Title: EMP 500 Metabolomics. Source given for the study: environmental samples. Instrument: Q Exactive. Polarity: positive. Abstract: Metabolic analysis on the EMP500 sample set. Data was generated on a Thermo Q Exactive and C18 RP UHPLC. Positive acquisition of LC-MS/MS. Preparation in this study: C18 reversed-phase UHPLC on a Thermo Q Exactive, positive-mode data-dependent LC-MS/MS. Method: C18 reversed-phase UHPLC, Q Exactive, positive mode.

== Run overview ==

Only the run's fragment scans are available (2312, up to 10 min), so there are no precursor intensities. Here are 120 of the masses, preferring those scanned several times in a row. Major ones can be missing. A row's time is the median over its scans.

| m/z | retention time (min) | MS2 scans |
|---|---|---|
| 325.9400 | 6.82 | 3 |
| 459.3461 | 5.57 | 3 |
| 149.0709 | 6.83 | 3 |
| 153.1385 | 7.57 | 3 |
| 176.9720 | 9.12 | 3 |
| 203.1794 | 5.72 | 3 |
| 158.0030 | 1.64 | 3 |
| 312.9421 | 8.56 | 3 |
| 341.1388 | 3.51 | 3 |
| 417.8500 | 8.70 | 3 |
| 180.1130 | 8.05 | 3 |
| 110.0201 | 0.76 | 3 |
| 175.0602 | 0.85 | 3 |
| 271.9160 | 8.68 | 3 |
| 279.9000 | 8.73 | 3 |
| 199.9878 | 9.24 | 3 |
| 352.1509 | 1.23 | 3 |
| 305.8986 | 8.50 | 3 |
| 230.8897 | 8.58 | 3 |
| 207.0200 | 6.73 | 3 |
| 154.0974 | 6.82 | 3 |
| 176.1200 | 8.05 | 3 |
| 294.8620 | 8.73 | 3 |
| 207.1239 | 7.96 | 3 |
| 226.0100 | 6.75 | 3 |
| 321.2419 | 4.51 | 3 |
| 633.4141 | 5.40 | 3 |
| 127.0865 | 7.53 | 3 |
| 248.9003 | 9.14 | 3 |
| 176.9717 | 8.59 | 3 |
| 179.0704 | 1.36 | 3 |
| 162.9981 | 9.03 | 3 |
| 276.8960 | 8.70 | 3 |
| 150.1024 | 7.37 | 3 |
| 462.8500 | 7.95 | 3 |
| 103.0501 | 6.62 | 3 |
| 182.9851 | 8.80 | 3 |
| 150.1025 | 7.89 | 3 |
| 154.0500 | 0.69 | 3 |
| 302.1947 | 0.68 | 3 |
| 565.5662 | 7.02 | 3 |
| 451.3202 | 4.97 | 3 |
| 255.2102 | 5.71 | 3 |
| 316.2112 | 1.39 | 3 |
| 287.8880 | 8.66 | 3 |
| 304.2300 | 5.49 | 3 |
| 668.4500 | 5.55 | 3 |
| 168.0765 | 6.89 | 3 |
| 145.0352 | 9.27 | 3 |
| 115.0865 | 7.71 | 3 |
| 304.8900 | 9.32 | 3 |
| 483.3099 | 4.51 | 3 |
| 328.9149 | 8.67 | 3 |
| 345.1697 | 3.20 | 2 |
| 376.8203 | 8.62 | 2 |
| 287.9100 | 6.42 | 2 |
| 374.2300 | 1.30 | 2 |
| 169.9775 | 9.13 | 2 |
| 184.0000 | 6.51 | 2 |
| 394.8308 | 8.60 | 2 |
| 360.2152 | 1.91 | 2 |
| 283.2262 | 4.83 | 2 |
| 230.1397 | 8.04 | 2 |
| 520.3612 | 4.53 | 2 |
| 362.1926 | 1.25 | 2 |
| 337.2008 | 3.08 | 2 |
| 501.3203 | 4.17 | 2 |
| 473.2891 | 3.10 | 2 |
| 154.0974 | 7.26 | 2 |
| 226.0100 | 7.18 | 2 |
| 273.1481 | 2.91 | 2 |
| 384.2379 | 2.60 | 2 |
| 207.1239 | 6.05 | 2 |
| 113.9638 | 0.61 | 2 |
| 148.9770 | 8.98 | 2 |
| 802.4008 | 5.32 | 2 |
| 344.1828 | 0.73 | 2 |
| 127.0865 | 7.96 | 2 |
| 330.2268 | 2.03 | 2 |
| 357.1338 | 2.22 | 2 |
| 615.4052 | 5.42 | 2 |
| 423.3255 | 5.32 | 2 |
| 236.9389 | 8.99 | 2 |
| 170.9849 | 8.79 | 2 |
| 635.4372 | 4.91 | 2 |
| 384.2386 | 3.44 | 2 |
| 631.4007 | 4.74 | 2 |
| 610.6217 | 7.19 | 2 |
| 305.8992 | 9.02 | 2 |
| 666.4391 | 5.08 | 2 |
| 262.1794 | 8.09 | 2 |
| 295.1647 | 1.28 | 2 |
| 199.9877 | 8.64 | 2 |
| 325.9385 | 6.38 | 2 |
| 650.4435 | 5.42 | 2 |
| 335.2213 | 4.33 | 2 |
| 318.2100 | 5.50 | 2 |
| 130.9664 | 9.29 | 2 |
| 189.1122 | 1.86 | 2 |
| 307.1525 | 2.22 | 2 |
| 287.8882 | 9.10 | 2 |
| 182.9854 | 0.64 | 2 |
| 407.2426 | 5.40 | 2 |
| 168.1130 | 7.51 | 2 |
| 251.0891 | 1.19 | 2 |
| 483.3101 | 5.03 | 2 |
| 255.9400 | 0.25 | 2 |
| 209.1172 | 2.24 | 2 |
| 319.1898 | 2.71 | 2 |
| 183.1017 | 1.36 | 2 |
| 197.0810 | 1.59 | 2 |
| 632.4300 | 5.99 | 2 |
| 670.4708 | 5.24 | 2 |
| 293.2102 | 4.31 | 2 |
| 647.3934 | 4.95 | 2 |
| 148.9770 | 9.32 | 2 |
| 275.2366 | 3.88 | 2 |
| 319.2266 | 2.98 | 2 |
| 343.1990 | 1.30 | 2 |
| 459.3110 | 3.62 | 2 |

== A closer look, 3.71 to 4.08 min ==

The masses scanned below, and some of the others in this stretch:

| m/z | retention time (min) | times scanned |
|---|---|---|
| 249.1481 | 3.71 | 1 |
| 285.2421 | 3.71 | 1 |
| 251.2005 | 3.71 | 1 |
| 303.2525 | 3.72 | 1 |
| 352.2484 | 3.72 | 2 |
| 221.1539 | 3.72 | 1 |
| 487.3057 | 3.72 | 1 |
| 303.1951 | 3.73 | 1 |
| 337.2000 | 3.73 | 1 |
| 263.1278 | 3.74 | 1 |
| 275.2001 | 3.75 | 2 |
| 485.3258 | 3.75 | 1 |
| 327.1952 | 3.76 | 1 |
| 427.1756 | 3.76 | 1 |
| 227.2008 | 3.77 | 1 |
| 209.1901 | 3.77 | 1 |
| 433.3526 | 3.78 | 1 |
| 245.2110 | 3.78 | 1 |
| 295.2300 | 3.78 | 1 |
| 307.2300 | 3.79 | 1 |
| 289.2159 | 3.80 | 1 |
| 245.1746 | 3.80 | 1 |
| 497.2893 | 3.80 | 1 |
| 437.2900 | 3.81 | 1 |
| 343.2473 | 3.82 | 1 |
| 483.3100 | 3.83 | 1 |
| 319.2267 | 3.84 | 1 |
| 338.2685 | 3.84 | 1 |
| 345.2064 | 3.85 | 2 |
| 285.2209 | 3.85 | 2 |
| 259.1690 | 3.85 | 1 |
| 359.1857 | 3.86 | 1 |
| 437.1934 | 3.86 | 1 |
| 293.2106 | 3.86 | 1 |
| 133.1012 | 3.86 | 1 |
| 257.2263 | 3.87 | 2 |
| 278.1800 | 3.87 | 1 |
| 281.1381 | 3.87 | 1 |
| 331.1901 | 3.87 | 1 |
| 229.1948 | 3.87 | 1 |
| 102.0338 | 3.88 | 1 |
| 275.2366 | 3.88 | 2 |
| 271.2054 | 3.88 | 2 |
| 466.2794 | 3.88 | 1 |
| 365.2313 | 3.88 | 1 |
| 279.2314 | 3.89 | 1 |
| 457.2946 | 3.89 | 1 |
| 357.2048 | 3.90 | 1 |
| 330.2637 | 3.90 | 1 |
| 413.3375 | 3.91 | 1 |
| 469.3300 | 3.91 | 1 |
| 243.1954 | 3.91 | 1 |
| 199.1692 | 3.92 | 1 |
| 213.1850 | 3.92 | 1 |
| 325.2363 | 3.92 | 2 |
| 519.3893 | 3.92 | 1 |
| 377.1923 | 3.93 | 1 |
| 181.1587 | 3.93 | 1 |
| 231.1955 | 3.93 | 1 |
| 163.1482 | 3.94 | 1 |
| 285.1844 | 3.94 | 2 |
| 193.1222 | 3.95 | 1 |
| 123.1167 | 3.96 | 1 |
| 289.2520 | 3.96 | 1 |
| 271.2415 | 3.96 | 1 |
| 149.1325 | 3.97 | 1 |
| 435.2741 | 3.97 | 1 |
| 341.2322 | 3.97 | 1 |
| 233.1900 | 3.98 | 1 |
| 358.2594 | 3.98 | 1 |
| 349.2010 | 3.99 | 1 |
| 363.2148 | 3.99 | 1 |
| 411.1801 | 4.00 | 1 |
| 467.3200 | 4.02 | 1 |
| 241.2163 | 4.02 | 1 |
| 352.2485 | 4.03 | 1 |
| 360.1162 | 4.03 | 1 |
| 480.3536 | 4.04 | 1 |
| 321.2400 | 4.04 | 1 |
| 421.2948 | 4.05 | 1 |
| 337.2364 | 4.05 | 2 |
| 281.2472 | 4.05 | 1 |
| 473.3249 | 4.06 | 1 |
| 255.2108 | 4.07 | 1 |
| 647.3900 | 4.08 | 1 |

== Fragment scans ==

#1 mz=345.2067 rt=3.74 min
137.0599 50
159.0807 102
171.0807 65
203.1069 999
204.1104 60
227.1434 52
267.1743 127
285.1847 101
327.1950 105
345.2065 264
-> The ion is C21H29O4+. Class: Prenol lipids.
Assigned peaks: 345.2065 = precursor; 327.1950 = C21H27O3+ loss of H2O; 285.1847 = C19H25O2+ loss of C2H4O2; 267.1743 = C19H23O+ loss of C2H6O3; 227.1434 = C16H19O+; 203.1069 = C13H15O2+; 171.0807 = C12H11O+; 159.0807 = C11H11O+; 137.0599 = C8H9O2+

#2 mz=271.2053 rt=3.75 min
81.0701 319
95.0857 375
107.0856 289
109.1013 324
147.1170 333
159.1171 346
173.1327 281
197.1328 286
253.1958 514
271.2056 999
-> The ion is C19H27O+. Class: Steroids and steroid derivatives.
Assigned peaks: 271.2056 = precursor; 253.1958 = C19H25+ loss of H2O; 197.1328 = C15H17+ loss of C4H10O; 173.1327 = C13H17+ loss of C6H10O; 109.1013 = C8H13+; 107.0856 = C8H11+; 95.0857 = C7H11+; 81.0701 = C6H9+

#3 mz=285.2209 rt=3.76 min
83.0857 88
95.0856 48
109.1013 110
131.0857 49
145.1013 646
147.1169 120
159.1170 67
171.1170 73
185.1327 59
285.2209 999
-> The ion is C20H29O+.
Assigned peaks: 285.2209 = precursor; 185.1327 = C14H17+; 171.1170 = C13H15+; 109.1013 = C8H13+; 95.0856 = C7H11+; 83.0857 = C6H11+

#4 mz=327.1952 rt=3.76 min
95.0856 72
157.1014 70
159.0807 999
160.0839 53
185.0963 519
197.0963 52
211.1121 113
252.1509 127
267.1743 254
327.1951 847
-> Likely formula C21H26O3 ([M+H]+, ion C21H27O3+).
Candidates for C21H26O3 [M+H]+, with the chance of each: COC(=O)C1(C)CCCC2(C)c3ccc(C=CC=O)cc3CCC12 0.07; C=C(C)c1ccc2c(c1)C(=O)CC1C(C)(C(=O)OC)CCCC21C (in silico) 0.06; none of these 0.87
Assigned peaks: 327.1951 = precursor; 267.1743 = C19H23O+ loss of C2H4O2; 252.1509 = C18H20O+•; 211.1121 = C15H15O+; 197.0963 = C14H13O+; 185.0963 = C13H13O+; 159.0807 = C11H11O+; 157.1014 = C12H13+; 95.0856 = C7H11+

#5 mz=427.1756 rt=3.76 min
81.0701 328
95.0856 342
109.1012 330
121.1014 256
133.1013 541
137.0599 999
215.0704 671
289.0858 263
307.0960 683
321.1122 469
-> Ion formula probably C24H27O7+.
Candidates for C24H26O7 [M+H]+, with the chance of each: CCCC(=O)OCC1c2cc(C=CC=O)cc(OC)c2OC1c1ccc(O)c(OC)c1 (in silico) 0.12; none of these 0.88
Assigned peaks: 321.1122 = C20H17O4+; 307.0960 = C19H15O4+; 215.0704 = C13H11O3+; 137.0599 = C8H9O2+; 109.1012 = C8H13+; 95.0856 = C7H11+; 81.0701 = C6H9+

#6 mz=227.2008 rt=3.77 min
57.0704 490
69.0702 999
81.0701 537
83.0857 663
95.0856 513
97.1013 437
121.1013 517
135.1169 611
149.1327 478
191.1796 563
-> The ion is C14H27O2+.
Assigned peaks: 191.1796 = C14H23+ loss of 2 H2O; 149.1327 = C11H17+; 97.1013 = C7H13+; 95.0856 = C7H11+; 83.0857 = C6H11+; 81.0701 = C6H9+; 69.0702 = C5H9+; 57.0704 = C4H9+

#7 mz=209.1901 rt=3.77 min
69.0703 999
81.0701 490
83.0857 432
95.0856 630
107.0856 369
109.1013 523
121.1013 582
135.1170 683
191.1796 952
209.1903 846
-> The ion is C14H25O+. Class: Fatty Acyls.
Assigned peaks: 209.1903 = precursor; 191.1796 = C14H23+ loss of H2O; 135.1170 = C10H15+ loss of C4H10O; 109.1013 = C8H13+; 107.0856 = C8H11+; 95.0856 = C7H11+; 83.0857 = C6H11+; 81.0701 = C6H9+; 69.0703 = C5H9+

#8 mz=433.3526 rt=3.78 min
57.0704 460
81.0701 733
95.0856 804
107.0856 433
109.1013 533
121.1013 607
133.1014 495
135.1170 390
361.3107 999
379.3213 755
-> Likely formula C24H48O6 ([M+H]+, ion C24H49O6+).
Candidates for C24H48O6 [M+H]+, with the chance of each: CCCCCCCC(O)C(O)CCC(O)C(O)CCCCCCCCCCC(=O)O (in silico) 0.06; Tetrasclerol F, CCCCCCCCCC(O)C(O)CCC(O)C(O)CCCCCCCCC(=O)O 0.04; none of these 0.90
Assigned peaks: 379.3213 = C24H43O3+ loss of 3 H2O; 361.3107 = C24H41O2+; 135.1170 = C10H15+; 109.1013 = C8H13+; 107.0856 = C8H11+; 95.0856 = C7H11+; 81.0701 = C6H9+; 57.0704 = C4H9+

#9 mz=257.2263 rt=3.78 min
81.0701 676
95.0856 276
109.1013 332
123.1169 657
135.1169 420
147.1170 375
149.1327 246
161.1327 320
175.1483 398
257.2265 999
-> The ion is C19H29+.
Assigned peaks: 257.2265 = precursor; 175.1483 = C13H19+ loss of C6H10; 161.1327 = C12H17+ loss of C7H12; 149.1327 = C11H17+; 135.1169 = C10H15+; 123.1169 = C9H15+; 109.1013 = C8H13+; 95.0856 = C7H11+; 81.0701 = C6H9+

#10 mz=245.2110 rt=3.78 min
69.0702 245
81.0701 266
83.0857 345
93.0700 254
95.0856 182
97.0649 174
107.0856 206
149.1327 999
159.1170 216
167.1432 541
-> Likely formula C14H28O3 ([M+H]+, ion C14H29O3+).
Assigned peaks: 167.1432 = C11H19O+; 149.1327 = C11H17+; 107.0856 = C8H11+; 97.0649 = C6H9O+; 95.0856 = C7H11+; 93.0700 = C7H9+; 83.0857 = C6H11+; 81.0701 = C6H9+; 69.0702 = C5H9+

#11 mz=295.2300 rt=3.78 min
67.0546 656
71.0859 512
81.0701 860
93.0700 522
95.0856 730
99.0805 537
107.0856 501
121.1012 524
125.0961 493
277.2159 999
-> Low-mass fragments fit 95.0856 C7H11+, 93.0700 C7H9+, 81.0701 C6H9+, 71.0859 C5H11+, 67.0546 C5H7+. Formula: undetermined. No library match.

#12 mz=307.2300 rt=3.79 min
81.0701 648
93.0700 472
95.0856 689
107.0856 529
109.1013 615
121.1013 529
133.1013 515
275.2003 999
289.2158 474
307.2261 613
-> Low-mass fragments fit 107.0856 C8H11+, 95.0856 C7H11+, 93.0700 C7H9+, 81.0701 C6H9+. Formula: undetermined. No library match.

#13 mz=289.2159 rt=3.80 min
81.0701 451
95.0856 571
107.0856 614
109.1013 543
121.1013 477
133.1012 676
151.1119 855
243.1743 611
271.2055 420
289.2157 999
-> The ion is C19H29O2+.
Assigned peaks: 289.2157 = precursor; 271.2055 = C19H27O+ loss of H2O; 243.1743 = C17H23O+ loss of C2H6O; 151.1119 = C10H15O+; 109.1013 = C8H13+; 107.0856 = C8H11+; 95.0856 = C7H11+; 81.0701 = C6H9+

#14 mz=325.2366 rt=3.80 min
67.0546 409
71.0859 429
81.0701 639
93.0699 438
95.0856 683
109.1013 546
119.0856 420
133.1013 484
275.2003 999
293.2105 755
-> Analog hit: FA 18:2;O3 | [M+H-H2O]+ | delta +14.0157 | +CH2. Ion formula C19H33O4+. Treat the relationship as a lead only.
Assigned peaks: 293.2105 = C18H29O3+ loss of CH4O; 275.2003 = C18H27O2+; 119.0856 = C9H11+; 109.1013 = C8H13+; 95.0856 = C7H11+; 93.0699 = C7H9+; 81.0701 = C6H9+; 67.0546 = C5H7+

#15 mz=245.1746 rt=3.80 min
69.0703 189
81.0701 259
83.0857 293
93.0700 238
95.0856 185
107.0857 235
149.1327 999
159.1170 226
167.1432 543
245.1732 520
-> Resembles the [M+H]+ spectrum of Dodecanedioic acid (O=C(O)CCCCCCCCCCC(=O)O, m/z 231.1591); the precursor differs by +CH2. Formula C13H24O4, [M+H]+. Likely change: one more CH2 (methylated form or homolog). The scaffold is a hypothesis.
Assigned peaks: 245.1732 = precursor; 167.1432 = C11H19O+ loss of C2H6O3; 149.1327 = C11H17+; 107.0857 = C8H11+; 95.0856 = C7H11+; 93.0700 = C7H9+; 83.0857 = C6H11+; 81.0701 = C6H9+; 69.0703 = C5H9+

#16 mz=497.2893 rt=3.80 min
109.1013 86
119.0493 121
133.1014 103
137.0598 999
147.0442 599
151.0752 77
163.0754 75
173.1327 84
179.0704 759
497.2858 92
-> Ion formula probably C30H41O6+.
Assigned peaks: 497.2858 = precursor; 179.0704 = C10H11O3+; 173.1327 = C13H17+; 163.0754 = C10H11O2+; 151.0752 = C9H11O2+; 147.0442 = C9H7O2+; 137.0598 = C8H9O2+; 119.0493 = C8H7O+; 109.1013 = C8H13+

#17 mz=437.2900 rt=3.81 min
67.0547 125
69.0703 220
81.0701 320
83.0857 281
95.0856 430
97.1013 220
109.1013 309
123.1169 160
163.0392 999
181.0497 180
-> Likely formula C25H40O6 ([M+H]+, ion C25H41O6+). Class: Fatty Acyls.
Assigned peaks: 181.0497 = C9H9O4+; 163.0392 = C9H7O3+; 123.1169 = C9H15+; 109.1013 = C8H13+; 97.1013 = C7H13+; 95.0856 = C7H11+; 83.0857 = C6H11+; 81.0701 = C6H9+; 69.0703 = C5H9+; 67.0547 = C5H7+

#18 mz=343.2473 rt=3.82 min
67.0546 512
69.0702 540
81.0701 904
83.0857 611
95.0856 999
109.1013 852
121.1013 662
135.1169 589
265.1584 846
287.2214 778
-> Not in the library, but it fragments like FA 18:2;O offset by +46.0055 = +CH2O2. Ion C19H35O5+, neutral C19H34O5. The scaffold is a hypothesis.
Assigned peaks: 135.1169 = C10H15+; 109.1013 = C8H13+; 95.0856 = C7H11+; 83.0857 = C6H11+; 81.0701 = C6H9+; 69.0702 = C5H9+; 67.0546 = C5H7+

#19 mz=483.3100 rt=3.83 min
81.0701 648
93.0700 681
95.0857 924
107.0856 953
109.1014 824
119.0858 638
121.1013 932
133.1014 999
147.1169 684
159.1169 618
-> Ion formula probably C28H44NaO5+. Another ion of the same compound would help confirm this.
Assigned peaks: 119.0858 = C9H11+; 109.1014 = C8H13+; 107.0856 = C8H11+; 95.0857 = C7H11+; 93.0700 = C7H9+; 81.0701 = C6H9+

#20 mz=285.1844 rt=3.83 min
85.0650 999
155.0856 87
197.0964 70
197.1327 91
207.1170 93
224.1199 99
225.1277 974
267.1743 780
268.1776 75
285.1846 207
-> The ion is C19H25O2+.
Assigned peaks: 285.1846 = precursor; 267.1743 = C19H23O+ loss of H2O; 225.1277 = C16H17O+ loss of C3H8O; 207.1170 = C16H15+; 197.1327 = C15H17+ loss of C4H8O2; 197.0964 = C14H13O+ loss of C5H12O; 155.0856 = C12H11+; 85.0650 = C5H9O+

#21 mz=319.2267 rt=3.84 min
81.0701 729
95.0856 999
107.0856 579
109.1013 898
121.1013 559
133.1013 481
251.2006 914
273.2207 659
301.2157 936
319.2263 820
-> The ion is C20H31O3+.
Assigned peaks: 319.2263 = precursor; 301.2157 = C20H29O2+ loss of H2O; 273.2207 = C19H29O+ loss of CH2O2; 251.2006 = C16H27O2+ loss of C4H4O; 109.1013 = C8H13+; 107.0856 = C8H11+; 95.0856 = C7H11+; 81.0701 = C6H9+

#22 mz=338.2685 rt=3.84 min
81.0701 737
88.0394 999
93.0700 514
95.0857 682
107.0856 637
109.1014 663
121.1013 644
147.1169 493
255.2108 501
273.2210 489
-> The ion is C20H36NO3+.
Assigned peaks: 273.2210 = C19H29O+; 255.2108 = C19H27+; 109.1014 = C8H13+; 107.0856 = C8H11+; 95.0857 = C7H11+; 93.0700 = C7H9+; 81.0701 = C6H9+

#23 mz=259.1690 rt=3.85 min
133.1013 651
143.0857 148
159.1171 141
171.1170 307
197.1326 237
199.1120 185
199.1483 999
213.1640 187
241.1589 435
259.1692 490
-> The ion is C17H23O2+.
Assigned peaks: 259.1692 = precursor; 241.1589 = C17H21O+ loss of H2O; 213.1640 = C16H21+ loss of CH2O2; 199.1483 = C15H19+ loss of C2H4O2; 199.1120 = C14H15O+ loss of C3H8O; 197.1326 = C15H17+ loss of C2H6O2; 171.1170 = C13H15+ loss of C4H8O2; 143.0857 = C11H11+

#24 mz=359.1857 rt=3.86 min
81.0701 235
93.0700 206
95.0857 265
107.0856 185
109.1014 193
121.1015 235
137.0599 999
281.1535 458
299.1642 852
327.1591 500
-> Ion formula probably C21H27O5+.
Assigned peaks: 327.1591 = C20H23O4+ loss of CH4O; 299.1642 = C19H23O3+ loss of C2H4O2; 281.1535 = C19H21O2+ loss of C2H6O3; 137.0599 = C8H9O2+; 109.1014 = C8H13+; 107.0856 = C8H11+; 95.0857 = C7H11+; 93.0700 = C7H9+; 81.0701 = C6H9+

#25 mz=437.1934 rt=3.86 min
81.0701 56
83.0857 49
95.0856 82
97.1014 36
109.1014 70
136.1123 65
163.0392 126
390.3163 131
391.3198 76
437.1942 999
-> Likely formula C21H34O7 ([M+K]+, ion C21H34KO7+). A better scan would help confirm this.
Assigned peaks: 437.1942 = precursor; 163.0392 = C9H7O3+; 109.1014 = C8H13+; 97.1014 = C7H13+; 95.0856 = C7H11+; 83.0857 = C6H11+; 81.0701 = C6H9+

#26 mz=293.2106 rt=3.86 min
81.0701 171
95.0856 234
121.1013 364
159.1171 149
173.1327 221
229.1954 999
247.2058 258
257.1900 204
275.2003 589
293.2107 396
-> The ion is C18H29O3+.
Assigned peaks: 293.2107 = precursor; 275.2003 = C18H27O2+ loss of H2O; 257.1900 = C18H25O+ loss of 2 H2O; 247.2058 = C17H27O+ loss of CH2O2; 229.1954 = C17H25+ loss of CH2O2 + H2O; 173.1327 = C13H17+; 95.0856 = C7H11+; 81.0701 = C6H9+

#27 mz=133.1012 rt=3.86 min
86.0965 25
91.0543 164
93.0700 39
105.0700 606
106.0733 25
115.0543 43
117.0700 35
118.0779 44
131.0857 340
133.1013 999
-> The ion is C10H13+. Class: Benzene and substituted derivatives.
Assigned peaks: 117.0700 = C9H9+ loss of CH4; 105.0700 = C8H9+ loss of C2H4; 93.0700 = C7H9+ loss of C3H4; 91.0543 = C7H7+ loss of C3H6

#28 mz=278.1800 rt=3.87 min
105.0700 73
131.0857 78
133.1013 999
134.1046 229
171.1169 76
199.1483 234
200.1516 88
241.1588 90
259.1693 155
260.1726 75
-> Formula: undetermined. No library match.

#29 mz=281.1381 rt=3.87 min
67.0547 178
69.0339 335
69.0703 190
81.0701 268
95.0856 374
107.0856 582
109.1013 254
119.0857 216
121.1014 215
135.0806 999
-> The ion is C15H21O5+.
Assigned peaks: 135.0806 = C9H11O+; 119.0857 = C9H11+; 109.1013 = C8H13+; 107.0856 = C8H11+; 95.0856 = C7H11+; 81.0701 = C6H9+; 69.0703 = C5H9+; 69.0339 = C4H5O+; 67.0547 = C5H7+

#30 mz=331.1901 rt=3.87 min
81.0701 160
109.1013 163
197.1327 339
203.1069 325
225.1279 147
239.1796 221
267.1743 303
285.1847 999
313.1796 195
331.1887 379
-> Likely formula C20H26O4 ([M+H]+, ion C20H27O4+).
Assigned peaks: 331.1887 = precursor; 313.1796 = C20H25O3+ loss of H2O; 285.1847 = C19H25O2+ loss of CH2O2; 267.1743 = C19H23O+ loss of CH2O2 + H2O; 239.1796 = C18H23+ loss of C2H4O4; 225.1279 = C16H17O+; 203.1069 = C13H15O2+; 197.1327 = C15H17+; 109.1013 = C8H13+; 81.0701 = C6H9+

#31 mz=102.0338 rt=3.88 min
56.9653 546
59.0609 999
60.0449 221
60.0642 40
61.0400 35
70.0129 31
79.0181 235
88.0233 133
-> Formula: undetermined. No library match.

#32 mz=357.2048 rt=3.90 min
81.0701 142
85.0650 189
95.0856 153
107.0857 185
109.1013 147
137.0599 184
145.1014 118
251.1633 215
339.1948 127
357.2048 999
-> Ion formula probably C22H29O4+. A better scan would help confirm this.
Assigned peaks: 357.2048 = precursor; 339.1948 = C22H27O3+ loss of H2O; 251.1633 = C15H23O3+; 137.0599 = C8H9O2+; 109.1013 = C8H13+; 107.0857 = C8H11+; 95.0856 = C7H11+; 85.0650 = C5H9O+; 81.0701 = C6H9+

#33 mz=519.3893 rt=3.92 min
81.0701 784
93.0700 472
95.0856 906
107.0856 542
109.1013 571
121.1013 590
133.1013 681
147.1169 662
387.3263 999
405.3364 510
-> Tentative formulas, best first: C28H55O8+, score 0.79. Top candidate: [M+H]+ of C28H54O8. Under C28H55O8+: peaks explained: 405.3364 C26H45O3+, 387.3263 C26H43O2+, 109.1013 C8H13+, 107.0856 C8H11+, 95.0856 C7H11+, 93.0700 C7H9+, 81.0701 C6H9+. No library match.

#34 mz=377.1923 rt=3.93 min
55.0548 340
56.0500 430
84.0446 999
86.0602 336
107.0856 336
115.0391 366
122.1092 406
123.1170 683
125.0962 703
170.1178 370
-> Ion formula probably C19H30NaO6+. A better scan would help confirm this.
Assigned peaks: 125.0962 = C8H13O+; 123.1170 = C9H15+; 115.0391 = C5H7O3+; 107.0856 = C8H11+; 55.0548 = C4H7+

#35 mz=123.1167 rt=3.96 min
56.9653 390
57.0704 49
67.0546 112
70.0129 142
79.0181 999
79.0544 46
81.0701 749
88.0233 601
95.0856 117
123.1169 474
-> Ion formula probably C9H15+. Some main peaks are unassigned, so the spectrum may be mixed.

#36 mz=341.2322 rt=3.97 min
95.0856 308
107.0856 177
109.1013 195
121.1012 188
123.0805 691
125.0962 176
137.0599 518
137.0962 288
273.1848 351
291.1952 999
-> Ion formula probably C19H33O5+. A better scan would help confirm this.
Assigned peaks: 291.1952 = C18H27O3+; 273.1848 = C18H25O2+; 137.0962 = C9H13O+; 137.0599 = C8H9O2+; 125.0962 = C8H13O+; 123.0805 = C8H11O+; 109.1013 = C8H13+; 107.0856 = C8H11+; 95.0856 = C7H11+

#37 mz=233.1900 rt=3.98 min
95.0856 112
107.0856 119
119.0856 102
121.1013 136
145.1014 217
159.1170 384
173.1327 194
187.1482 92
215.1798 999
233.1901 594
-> The ion is C16H25O+.
Assigned peaks: 233.1901 = precursor; 215.1798 = C16H23+ loss of H2O; 187.1482 = C14H19+ loss of C2H6O; 173.1327 = C13H17+ loss of C3H8O; 119.0856 = C9H11+; 107.0856 = C8H11+; 95.0856 = C7H11+

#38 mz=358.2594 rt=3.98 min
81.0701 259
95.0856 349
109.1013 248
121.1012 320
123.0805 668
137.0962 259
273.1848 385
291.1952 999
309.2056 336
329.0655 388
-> Likely formula C19H32O5 ([M+NH4]+, ion C19H36NO5+).
Assigned peaks: 309.2056 = C18H29O4+; 291.1952 = C18H27O3+; 273.1848 = C18H25O2+; 137.0962 = C9H13O+; 123.0805 = C8H11O+; 109.1013 = C8H13+; 95.0856 = C7H11+; 81.0701 = C6H9+

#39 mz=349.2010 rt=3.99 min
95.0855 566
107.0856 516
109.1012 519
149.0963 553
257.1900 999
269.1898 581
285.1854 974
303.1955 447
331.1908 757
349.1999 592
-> Likely formula C20H28O5 ([M+H]+, ion C20H29O5+).
Assigned peaks: 349.1999 = precursor; 331.1908 = C20H27O4+ loss of H2O; 303.1955 = C19H27O3+ loss of CH2O2; 285.1854 = C19H25O2+ loss of CH2O2 + H2O; 269.1898 = C19H25O+ loss of CH4O4; 257.1900 = C18H25O+ loss of C2H4O4; 149.0963 = C10H13O+; 109.1012 = C8H13+; 107.0856 = C8H11+; 95.0855 = C7H11+

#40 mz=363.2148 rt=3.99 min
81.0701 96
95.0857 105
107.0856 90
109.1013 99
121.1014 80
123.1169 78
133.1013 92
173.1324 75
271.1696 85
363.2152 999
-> Appears at about the same time as scan 38, and together they fit one molecule, C19H32O5, as [M+NH4]+ there and [M+Na]+ here. From this scan alone: Ion formula probably C21H31O5+. A better scan would help confirm this.
Assigned peaks: 363.2152 = precursor; 271.1696 = C18H23O2+ loss of C3H8O3; 173.1324 = C13H17+; 123.1169 = C9H15+; 109.1013 = C8H13+; 107.0856 = C8H11+; 95.0857 = C7H11+; 81.0701 = C6H9+

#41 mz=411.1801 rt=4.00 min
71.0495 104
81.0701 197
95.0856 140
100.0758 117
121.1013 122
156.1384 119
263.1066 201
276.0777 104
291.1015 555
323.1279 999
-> Likely formula C24H26O6 ([M+H]+, ion C24H27O6+).
Assigned peaks: 323.1279 = C20H19O4+ loss of C4H8O2; 291.1015 = C19H15O3+; 276.0777 = C18H12O3+•; 263.1066 = C18H15O2+; 95.0856 = C7H11+; 81.0701 = C6H9+; 71.0495 = C4H7O+

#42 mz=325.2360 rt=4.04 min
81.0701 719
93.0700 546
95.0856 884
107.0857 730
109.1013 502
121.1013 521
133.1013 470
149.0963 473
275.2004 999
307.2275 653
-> The ion is C19H33O4+.
Assigned peaks: 307.2275 = C19H31O3+ loss of H2O; 275.2004 = C18H27O2+; 149.0963 = C10H13O+; 109.1013 = C8H13+; 107.0857 = C8H11+; 95.0856 = C7H11+; 93.0700 = C7H9+; 81.0701 = C6H9+

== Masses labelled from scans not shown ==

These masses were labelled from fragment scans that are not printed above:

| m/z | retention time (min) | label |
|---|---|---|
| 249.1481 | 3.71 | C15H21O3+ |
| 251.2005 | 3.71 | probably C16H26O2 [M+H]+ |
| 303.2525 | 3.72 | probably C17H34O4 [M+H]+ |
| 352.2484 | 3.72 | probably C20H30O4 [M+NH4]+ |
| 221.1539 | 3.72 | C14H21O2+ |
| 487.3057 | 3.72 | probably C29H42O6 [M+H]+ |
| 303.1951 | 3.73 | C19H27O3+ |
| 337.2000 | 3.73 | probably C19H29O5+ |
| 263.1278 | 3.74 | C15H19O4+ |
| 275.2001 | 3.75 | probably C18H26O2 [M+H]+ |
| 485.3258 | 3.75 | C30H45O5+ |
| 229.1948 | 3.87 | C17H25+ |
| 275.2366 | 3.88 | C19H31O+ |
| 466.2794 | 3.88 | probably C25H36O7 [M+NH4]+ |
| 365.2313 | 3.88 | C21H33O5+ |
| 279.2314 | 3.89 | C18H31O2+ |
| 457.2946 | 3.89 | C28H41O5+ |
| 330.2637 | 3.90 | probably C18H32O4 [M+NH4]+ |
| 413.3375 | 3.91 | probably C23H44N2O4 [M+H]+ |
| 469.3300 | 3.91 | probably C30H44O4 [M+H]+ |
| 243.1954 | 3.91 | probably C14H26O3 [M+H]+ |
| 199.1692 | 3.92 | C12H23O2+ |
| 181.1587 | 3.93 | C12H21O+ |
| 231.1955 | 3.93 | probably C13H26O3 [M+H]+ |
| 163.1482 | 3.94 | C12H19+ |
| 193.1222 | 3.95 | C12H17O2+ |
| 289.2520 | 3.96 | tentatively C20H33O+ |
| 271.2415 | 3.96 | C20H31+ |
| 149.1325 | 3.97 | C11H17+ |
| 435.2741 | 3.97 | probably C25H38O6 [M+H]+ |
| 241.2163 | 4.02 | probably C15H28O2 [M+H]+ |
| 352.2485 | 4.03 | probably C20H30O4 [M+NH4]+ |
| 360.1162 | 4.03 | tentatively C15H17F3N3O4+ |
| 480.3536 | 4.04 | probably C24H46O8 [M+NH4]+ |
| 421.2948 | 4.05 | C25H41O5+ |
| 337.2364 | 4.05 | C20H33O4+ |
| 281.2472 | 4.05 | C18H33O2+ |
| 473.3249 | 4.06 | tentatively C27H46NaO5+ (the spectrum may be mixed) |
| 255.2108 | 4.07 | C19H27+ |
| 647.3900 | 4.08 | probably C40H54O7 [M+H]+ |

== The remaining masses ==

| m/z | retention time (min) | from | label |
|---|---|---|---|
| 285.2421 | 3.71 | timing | probably [M+H-H2O]+ of the molecule that gives 303.2525 (C17H34O4) |
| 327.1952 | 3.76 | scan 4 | probably C21H26O3 [M+H]+ |
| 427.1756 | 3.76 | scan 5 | tentatively C24H27O7+ |
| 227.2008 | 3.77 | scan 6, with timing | probably [M+H-H2O]+ of the molecule that gives 245.2110 (C14H28O3) |
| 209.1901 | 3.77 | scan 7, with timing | probably [M+H-2H2O]+ of the molecule that gives 245.2110 (C14H28O3) |
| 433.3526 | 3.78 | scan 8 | probably C24H48O6 [M+H]+ |
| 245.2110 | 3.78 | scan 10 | probably C14H28O3 [M+H]+ |
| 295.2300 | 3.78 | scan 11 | unknown |
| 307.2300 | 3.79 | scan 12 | unknown |
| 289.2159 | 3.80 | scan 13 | C19H29O2+ |
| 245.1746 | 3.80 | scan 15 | probably C13H24O4 [M+H]+ |
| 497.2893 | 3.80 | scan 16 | tentatively C30H41O6+ |
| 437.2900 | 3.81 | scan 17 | probably C25H40O6 [M+H]+ |
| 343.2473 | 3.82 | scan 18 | C19H35O5+ |
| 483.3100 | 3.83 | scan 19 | tentatively C28H44NaO5+ |
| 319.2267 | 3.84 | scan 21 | C20H31O3+ |
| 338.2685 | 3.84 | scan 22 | C20H36NO3+ |
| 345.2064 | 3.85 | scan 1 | C21H29O4+ |
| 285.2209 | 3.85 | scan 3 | C20H29O+ |
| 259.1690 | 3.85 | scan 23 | C17H23O2+ |
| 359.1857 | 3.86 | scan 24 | tentatively C21H27O5+ |
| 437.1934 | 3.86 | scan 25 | probably C21H34O7 [M+K]+ |
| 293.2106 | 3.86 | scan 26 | C18H29O3+ |
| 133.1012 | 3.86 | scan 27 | C10H13+ |
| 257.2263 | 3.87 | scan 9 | C19H29+ |
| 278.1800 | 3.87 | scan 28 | unknown |
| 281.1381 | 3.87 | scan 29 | C15H21O5+ |
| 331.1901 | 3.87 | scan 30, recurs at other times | probably C20H26O4 [M+H]+ (perhaps background, or a peak's tail) |
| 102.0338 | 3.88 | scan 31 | unknown |
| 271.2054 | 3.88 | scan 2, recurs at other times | C19H27O+ (perhaps background, or a peak's tail) |
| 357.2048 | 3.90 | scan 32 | tentatively C22H29O4+ |
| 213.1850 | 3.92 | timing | probably [M+H-H2O]+ of the molecule that gives 231.1955 (C13H26O3) |
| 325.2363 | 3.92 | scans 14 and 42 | C19H33O4+ |
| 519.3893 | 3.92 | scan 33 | unknown |
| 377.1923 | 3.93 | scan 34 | tentatively C19H30NaO6+ |
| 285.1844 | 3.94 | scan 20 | C19H25O2+ |
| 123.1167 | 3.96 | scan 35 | tentatively C9H15+ (the spectrum may be mixed) |
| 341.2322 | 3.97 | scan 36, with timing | probably [M+H]+ of the molecule that gives 358.2594 (C19H32O5) |
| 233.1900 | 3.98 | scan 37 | C16H25O+ |
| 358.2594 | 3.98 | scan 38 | probably C19H32O5 [M+NH4]+ |
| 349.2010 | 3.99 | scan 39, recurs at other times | probably C20H28O5 [M+H]+ (perhaps background, or a peak's tail) |
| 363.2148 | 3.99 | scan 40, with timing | tentatively C21H31O5+, though it may just be [M+Na]+ of the molecule that gives 358.2594 (C19H32O5) |
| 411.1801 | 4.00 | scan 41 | probably C24H26O6 [M+H]+ |
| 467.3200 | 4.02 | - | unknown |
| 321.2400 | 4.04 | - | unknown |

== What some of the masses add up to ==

- At 3.72 min, 2 masses probably come from one molecule, C17H34O4: 303.2525 [M+H]+ and 285.2421 [M+H-H2O]+.
- At 3.78 min, 3 masses probably come from one molecule, C14H28O3: 245.2110 [M+H]+, 227.2008 [M+H-H2O]+ and 209.1901 [M+H-2H2O]+.
- At 3.93 min, 2 masses probably come from one molecule, C13H26O3: 231.1955 [M+H]+ and 213.1850 [M+H-H2O]+.
- At 3.98 min, 2 masses probably come from one molecule, C19H32O5: 358.2594 [M+NH4]+ and 341.2322 [M+H]+.